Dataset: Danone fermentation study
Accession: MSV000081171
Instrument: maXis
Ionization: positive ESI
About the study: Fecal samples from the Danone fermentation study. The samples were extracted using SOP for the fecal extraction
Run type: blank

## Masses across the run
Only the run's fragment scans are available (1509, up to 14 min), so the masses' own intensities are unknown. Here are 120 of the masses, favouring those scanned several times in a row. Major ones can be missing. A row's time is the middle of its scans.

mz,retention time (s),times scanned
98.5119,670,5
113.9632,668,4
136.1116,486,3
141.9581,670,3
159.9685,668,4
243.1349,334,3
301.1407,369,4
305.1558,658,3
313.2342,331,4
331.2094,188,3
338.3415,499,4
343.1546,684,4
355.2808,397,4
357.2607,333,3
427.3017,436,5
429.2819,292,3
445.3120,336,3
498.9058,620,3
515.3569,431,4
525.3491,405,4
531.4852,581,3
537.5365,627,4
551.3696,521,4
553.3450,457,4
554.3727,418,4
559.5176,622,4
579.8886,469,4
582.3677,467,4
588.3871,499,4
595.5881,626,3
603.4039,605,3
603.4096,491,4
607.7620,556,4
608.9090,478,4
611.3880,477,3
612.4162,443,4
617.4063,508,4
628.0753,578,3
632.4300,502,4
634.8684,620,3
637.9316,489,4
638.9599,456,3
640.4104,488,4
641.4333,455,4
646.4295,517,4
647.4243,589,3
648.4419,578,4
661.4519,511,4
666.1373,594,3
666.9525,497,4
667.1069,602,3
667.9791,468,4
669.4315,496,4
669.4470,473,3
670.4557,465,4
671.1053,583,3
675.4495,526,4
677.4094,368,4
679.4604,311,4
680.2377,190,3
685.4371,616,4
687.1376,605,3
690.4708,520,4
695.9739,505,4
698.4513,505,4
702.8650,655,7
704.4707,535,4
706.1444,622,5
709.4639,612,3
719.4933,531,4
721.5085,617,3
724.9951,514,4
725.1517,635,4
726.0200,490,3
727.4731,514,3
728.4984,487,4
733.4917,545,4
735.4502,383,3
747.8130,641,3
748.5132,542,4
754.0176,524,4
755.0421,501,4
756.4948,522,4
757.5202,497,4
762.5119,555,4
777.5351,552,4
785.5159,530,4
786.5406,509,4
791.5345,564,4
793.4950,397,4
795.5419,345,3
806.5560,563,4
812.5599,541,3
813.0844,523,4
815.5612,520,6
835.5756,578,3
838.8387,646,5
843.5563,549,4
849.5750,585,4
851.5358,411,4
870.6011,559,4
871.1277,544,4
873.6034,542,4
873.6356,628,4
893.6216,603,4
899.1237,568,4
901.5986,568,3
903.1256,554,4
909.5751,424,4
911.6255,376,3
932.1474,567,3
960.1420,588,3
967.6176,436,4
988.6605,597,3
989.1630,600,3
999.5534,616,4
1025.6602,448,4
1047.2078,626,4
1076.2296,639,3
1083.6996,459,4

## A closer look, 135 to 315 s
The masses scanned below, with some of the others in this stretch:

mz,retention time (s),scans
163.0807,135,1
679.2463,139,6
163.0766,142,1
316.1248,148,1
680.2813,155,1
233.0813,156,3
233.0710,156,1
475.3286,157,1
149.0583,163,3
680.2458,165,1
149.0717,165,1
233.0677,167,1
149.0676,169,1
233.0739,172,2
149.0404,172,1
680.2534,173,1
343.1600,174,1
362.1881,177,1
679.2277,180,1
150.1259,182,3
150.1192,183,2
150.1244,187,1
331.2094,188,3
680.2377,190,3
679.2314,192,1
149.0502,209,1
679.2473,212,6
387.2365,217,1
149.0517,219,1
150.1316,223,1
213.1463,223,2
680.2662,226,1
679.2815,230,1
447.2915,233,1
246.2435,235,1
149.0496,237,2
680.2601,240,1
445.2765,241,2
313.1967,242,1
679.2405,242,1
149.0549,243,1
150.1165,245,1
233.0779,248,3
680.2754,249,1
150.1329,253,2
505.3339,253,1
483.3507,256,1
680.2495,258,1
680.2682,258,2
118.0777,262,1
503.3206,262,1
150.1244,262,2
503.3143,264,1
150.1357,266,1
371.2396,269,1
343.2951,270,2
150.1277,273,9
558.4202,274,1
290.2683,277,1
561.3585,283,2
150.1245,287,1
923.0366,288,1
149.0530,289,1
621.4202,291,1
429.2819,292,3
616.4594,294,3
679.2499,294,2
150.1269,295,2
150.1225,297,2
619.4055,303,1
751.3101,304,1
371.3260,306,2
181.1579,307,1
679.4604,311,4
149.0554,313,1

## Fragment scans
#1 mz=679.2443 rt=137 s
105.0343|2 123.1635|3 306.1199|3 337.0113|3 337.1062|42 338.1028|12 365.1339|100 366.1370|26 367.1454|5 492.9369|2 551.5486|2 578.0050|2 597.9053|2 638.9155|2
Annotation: No confident formula. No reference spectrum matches.

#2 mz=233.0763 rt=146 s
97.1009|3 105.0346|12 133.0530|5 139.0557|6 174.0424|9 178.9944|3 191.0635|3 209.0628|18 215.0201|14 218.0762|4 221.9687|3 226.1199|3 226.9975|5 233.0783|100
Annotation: Low-mass fragments fit 97.1009 C7H13+. No confident formula. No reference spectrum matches.

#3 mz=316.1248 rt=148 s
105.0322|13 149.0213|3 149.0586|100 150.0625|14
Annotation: No confident formula. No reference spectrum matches.

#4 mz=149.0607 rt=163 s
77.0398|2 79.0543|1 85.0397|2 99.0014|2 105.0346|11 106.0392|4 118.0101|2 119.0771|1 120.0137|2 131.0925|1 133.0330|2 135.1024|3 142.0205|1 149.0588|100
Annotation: Low-mass fragments fit 79.0543 C6H7+. No confident formula. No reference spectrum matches.

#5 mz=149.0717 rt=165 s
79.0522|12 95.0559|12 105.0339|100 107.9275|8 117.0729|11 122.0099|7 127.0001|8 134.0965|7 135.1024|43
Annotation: Ion formula probably C8H9N2O+. A better scan would help confirm this.
Peak assignments:
  105.0339 = C7H5O+ (CH4N2 lost)

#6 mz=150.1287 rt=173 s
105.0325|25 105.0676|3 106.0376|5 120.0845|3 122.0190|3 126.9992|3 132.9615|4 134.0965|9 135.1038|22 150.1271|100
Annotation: Ion formula probably C10H16N+.

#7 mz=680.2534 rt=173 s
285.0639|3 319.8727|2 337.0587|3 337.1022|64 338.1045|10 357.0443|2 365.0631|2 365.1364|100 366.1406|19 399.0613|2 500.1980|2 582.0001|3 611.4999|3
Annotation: Ranked ion formulas (unconfirmed): C30H43NNaO15+ 0.17. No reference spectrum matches.

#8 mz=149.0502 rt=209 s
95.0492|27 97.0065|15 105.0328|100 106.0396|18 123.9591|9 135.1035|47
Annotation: No confident formula. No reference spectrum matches.

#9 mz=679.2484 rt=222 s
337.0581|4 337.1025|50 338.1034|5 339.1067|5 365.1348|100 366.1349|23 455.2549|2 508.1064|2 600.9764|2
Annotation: Ion formula probably C35H35N8O5S+. A better scan would help confirm this.
Possible structures for C35H34N8O5S [M+H]+ (probability):
  [C-]#[N+]C(=Cc1cc2c(s1)-c1ccc(N(C)CCOC(=O)NCc3ccc(COc4nc(N)nc5nc[nH]c45)cc3)cc1C2(C)C)C(=O)OC, p=0.17
  COC(=O)C(C#N)=Cc1cc2c(s1)-c1ccc(N(C)CCOC(=O)NCc3ccc(COc4nc(N)nc5nc[nH]c45)cc3)cc1C2(C)C, p=0.10
  something else, p=0.73

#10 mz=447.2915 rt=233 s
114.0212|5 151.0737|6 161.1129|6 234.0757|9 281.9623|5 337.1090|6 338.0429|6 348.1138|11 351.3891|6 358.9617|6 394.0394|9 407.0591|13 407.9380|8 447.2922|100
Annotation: Ion formula probably C21H44NaO8+. This ion alone may not settle the call.

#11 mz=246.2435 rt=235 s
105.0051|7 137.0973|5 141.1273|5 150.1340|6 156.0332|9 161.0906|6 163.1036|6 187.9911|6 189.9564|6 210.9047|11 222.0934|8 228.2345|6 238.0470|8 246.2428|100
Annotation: Ion formula probably C14H32NO2+. A better scan would help confirm this.

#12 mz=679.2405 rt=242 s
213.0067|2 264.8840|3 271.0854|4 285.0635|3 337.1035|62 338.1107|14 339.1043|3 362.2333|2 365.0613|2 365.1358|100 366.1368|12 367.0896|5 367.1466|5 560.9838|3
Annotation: Ion formula probably C35H35N8O5S+. A better scan would help confirm this.
Possible structures for C35H34N8O5S [M+H]+ (probability):
  [C-]#[N+]C(=Cc1cc2c(s1)-c1ccc(N(C)CCOC(=O)NCc3ccc(COc4nc(N)nc5nc[nH]c45)cc3)cc1C2(C)C)C(=O)OC, p=0.09
  COC(=O)C(C#N)=Cc1cc2c(s1)-c1ccc(N(C)CCOC(=O)NCc3ccc(COc4nc(N)nc5nc[nH]c45)cc3)cc1C2(C)C, p=0.04
  something else, p=0.87

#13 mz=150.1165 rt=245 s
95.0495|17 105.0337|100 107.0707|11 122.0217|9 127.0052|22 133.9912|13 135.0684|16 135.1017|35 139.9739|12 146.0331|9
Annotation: No confident formula. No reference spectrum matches.

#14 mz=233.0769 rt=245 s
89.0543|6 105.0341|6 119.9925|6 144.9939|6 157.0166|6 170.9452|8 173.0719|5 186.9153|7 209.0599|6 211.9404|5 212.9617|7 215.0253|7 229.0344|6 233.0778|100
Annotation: Ion formula probably C11H14NaO4+. This ion alone may not settle the call.

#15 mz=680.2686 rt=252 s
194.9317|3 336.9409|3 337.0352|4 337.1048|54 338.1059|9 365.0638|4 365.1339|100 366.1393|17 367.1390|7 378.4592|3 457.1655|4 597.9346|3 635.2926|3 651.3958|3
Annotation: Ranked ion formulas (unconfirmed): C36H42NO12+ 0.21. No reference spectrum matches.

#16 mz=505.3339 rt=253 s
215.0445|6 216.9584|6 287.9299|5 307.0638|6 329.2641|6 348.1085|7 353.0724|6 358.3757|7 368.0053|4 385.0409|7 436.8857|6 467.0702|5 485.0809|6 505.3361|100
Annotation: Ion formula probably C24H50NaO9+. This ion alone may not settle the call.

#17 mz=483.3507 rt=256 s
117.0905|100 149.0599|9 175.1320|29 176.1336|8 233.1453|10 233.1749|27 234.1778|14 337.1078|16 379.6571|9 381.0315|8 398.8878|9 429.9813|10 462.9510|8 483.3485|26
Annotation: Tentatively PPG (8), CC(O)COC(C)COC(C)COC(C)COC(C)COC(C)COC(C)COC(C)CO (C24H50O9, [M+H]+). Likely class: Organooxygen compounds.
Possible structures for C24H50O9 [M+H]+ (probability):
  PPG (8), CC(O)COC(C)COC(C)COC(C)COC(C)COC(C)COC(C)COC(C)CO, p=0.52
  something else, p=0.48
Peak assignments:
  117.0905 = C6H13O2+
  149.0599 = C9H9O2+
  175.1320 = C9H19O3+
  233.1749 = C12H25O4+
  483.3485 = C24H51O9+ (precursor)

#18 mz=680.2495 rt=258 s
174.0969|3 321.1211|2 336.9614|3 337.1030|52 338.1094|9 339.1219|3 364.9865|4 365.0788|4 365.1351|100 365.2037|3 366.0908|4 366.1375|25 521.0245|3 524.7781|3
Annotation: Ion formula probably C35H35N8O5S+. The selected precursor is its M+1 isotope peak.

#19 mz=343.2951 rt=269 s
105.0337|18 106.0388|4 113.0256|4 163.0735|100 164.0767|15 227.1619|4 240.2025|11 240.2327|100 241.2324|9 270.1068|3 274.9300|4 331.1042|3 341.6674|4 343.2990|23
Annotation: Ion formula probably C19H39N2O3+. A better scan would help confirm this.

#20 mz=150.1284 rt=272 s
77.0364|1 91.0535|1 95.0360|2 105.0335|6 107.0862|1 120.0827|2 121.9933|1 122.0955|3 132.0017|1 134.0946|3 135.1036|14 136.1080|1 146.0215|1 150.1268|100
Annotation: Ion formula probably C10H16N+. A better scan would help confirm this.
Peak assignments:
  91.0535 = C7H7+ (C3H9N lost)
  107.0862 = C8H11+ (C2H5N lost)
  122.0955 = C8H12N+ (C2H4 lost)
  135.1036 = C9H13N+•
  150.1268 = C10H16N+ (precursor)

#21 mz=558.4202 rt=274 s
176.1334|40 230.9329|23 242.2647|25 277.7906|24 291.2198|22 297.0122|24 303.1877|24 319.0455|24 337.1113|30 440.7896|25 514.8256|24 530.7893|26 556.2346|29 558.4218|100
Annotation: Composition C27H60NO10+; not identified further. A better scan would help confirm this. Much of the strong signal is not assigned to this ion.

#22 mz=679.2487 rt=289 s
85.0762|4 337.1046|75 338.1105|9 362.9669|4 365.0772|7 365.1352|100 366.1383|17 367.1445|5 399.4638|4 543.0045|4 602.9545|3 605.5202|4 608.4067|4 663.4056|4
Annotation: Ion formula probably C35H35N8O5S+. A better scan would help confirm this.
Possible structures for C35H34N8O5S [M+H]+ (probability):
  [C-]#[N+]C(=Cc1cc2c(s1)-c1ccc(N(C)CCOC(=O)NCc3ccc(COc4nc(N)nc5nc[nH]c45)cc3)cc1C2(C)C)C(=O)OC, p=0.16
  COC(=O)C(C#N)=Cc1cc2c(s1)-c1ccc(N(C)CCOC(=O)NCc3ccc(COc4nc(N)nc5nc[nH]c45)cc3)cc1C2(C)C, p=0.08
  something else, p=0.76
Peak assignments:
  85.0762 = C4H9N2+

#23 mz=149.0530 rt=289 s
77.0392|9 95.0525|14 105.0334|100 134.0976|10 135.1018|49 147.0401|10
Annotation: No confident formula. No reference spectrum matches.

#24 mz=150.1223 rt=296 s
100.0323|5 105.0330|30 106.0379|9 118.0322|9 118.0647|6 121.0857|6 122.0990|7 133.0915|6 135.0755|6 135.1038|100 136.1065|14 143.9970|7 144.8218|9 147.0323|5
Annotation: No confident formula. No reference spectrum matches.

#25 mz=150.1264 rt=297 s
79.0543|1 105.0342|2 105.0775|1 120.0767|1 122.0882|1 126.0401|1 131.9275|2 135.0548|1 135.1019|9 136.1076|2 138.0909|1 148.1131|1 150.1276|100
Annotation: Low-mass fragments fit 135.1019 C6H15O3+, 79.0543 C6H7+. No confident formula. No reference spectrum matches.

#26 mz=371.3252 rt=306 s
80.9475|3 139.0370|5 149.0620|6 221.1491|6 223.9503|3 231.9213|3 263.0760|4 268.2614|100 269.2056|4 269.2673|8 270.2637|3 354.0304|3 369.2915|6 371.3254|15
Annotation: Ion formula probably C21H43N2O3+. A better scan would help confirm this.

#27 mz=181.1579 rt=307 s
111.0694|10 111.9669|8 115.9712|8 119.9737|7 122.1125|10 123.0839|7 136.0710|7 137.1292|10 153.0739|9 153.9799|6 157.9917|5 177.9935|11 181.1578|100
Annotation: Ion formula probably C12H21O+. A better scan would help confirm this.

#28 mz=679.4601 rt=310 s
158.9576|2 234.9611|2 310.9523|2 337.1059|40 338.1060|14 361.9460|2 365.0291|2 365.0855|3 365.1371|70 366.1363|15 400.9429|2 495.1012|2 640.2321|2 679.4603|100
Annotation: Ion formula probably C33H68NaO12+. This ion alone may not settle the call.

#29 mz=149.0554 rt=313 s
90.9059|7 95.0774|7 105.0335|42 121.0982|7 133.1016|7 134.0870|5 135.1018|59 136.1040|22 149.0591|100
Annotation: No confident formula. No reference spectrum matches.

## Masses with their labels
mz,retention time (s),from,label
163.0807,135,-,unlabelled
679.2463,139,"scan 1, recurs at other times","unlabelled (perhaps background, or a peak's tail)"
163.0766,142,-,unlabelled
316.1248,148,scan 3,unlabelled
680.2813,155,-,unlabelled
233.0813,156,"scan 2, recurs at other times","unlabelled (perhaps background, or a peak's tail)"
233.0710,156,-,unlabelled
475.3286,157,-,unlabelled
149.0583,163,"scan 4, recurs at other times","unlabelled (perhaps background, or a peak's tail)"
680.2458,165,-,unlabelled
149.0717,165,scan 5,tentatively C8H9N2O+
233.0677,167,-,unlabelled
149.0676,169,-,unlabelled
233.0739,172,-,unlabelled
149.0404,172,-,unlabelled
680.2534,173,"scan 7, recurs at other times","unlabelled (perhaps background, or a peak's tail)"
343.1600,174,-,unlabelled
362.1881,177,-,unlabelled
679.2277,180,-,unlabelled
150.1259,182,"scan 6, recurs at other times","tentatively C10H16N+ (perhaps background, or a peak's tail)"
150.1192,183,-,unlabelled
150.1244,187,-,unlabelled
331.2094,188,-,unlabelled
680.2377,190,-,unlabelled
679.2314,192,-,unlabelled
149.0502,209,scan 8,unlabelled
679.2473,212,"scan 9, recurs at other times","tentatively C35H35N8O5S+ (perhaps background, or a peak's tail)"
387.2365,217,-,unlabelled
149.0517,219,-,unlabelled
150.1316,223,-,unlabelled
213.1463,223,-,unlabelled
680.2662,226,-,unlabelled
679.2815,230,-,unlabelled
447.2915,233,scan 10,tentatively C21H44NaO8+
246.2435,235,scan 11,tentatively C14H32NO2+
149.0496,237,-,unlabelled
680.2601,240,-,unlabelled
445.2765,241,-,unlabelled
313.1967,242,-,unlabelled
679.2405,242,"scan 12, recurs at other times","tentatively C35H35N8O5S+ (perhaps background, or a peak's tail)"
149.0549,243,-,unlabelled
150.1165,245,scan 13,unlabelled
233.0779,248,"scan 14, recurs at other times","tentatively C11H14NaO4+ (perhaps background, or a peak's tail)"
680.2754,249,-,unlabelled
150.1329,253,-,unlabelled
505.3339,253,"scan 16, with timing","probably [M+Na]+ of the molecule that gives 483.3507 (tentatively PPG (8)), usually a lab contaminant"
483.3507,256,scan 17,"tentatively PPG (8), C24H50O9 [M+H]+, usually a lab contaminant"
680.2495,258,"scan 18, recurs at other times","perhaps an isotope peak of C35H35N8O5S+ (perhaps background, or a peak's tail)"
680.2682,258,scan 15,unlabelled
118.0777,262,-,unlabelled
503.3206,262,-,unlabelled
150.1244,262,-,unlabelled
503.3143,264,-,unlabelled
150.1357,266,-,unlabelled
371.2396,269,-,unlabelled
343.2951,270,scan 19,tentatively C19H39N2O3+
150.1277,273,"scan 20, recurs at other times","tentatively C10H16N+ (perhaps background, or a peak's tail)"
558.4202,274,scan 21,probably C27H60NO10+ (the spectrum may be mixed)
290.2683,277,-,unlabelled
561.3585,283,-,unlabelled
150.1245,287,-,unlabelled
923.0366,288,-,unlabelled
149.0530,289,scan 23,unlabelled
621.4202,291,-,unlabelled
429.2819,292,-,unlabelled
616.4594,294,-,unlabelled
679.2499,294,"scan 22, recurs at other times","tentatively C35H35N8O5S+ (perhaps background, or a peak's tail)"
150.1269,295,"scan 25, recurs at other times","unlabelled (perhaps background, or a peak's tail)"
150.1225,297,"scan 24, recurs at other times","unlabelled (perhaps background, or a peak's tail)"
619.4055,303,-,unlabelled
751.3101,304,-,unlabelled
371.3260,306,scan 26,tentatively C21H43N2O3+
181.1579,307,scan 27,tentatively C12H21O+
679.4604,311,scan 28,tentatively C33H68NaO12+
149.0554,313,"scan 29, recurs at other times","unlabelled (perhaps background, or a peak's tail)"

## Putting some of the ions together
- At 256 s, 2 masses probably come from one molecule, tentatively PPG (8) (C24H50O9), usually a lab contaminant: 483.3507 [M+H]+ and 505.3339 [M+Na]+.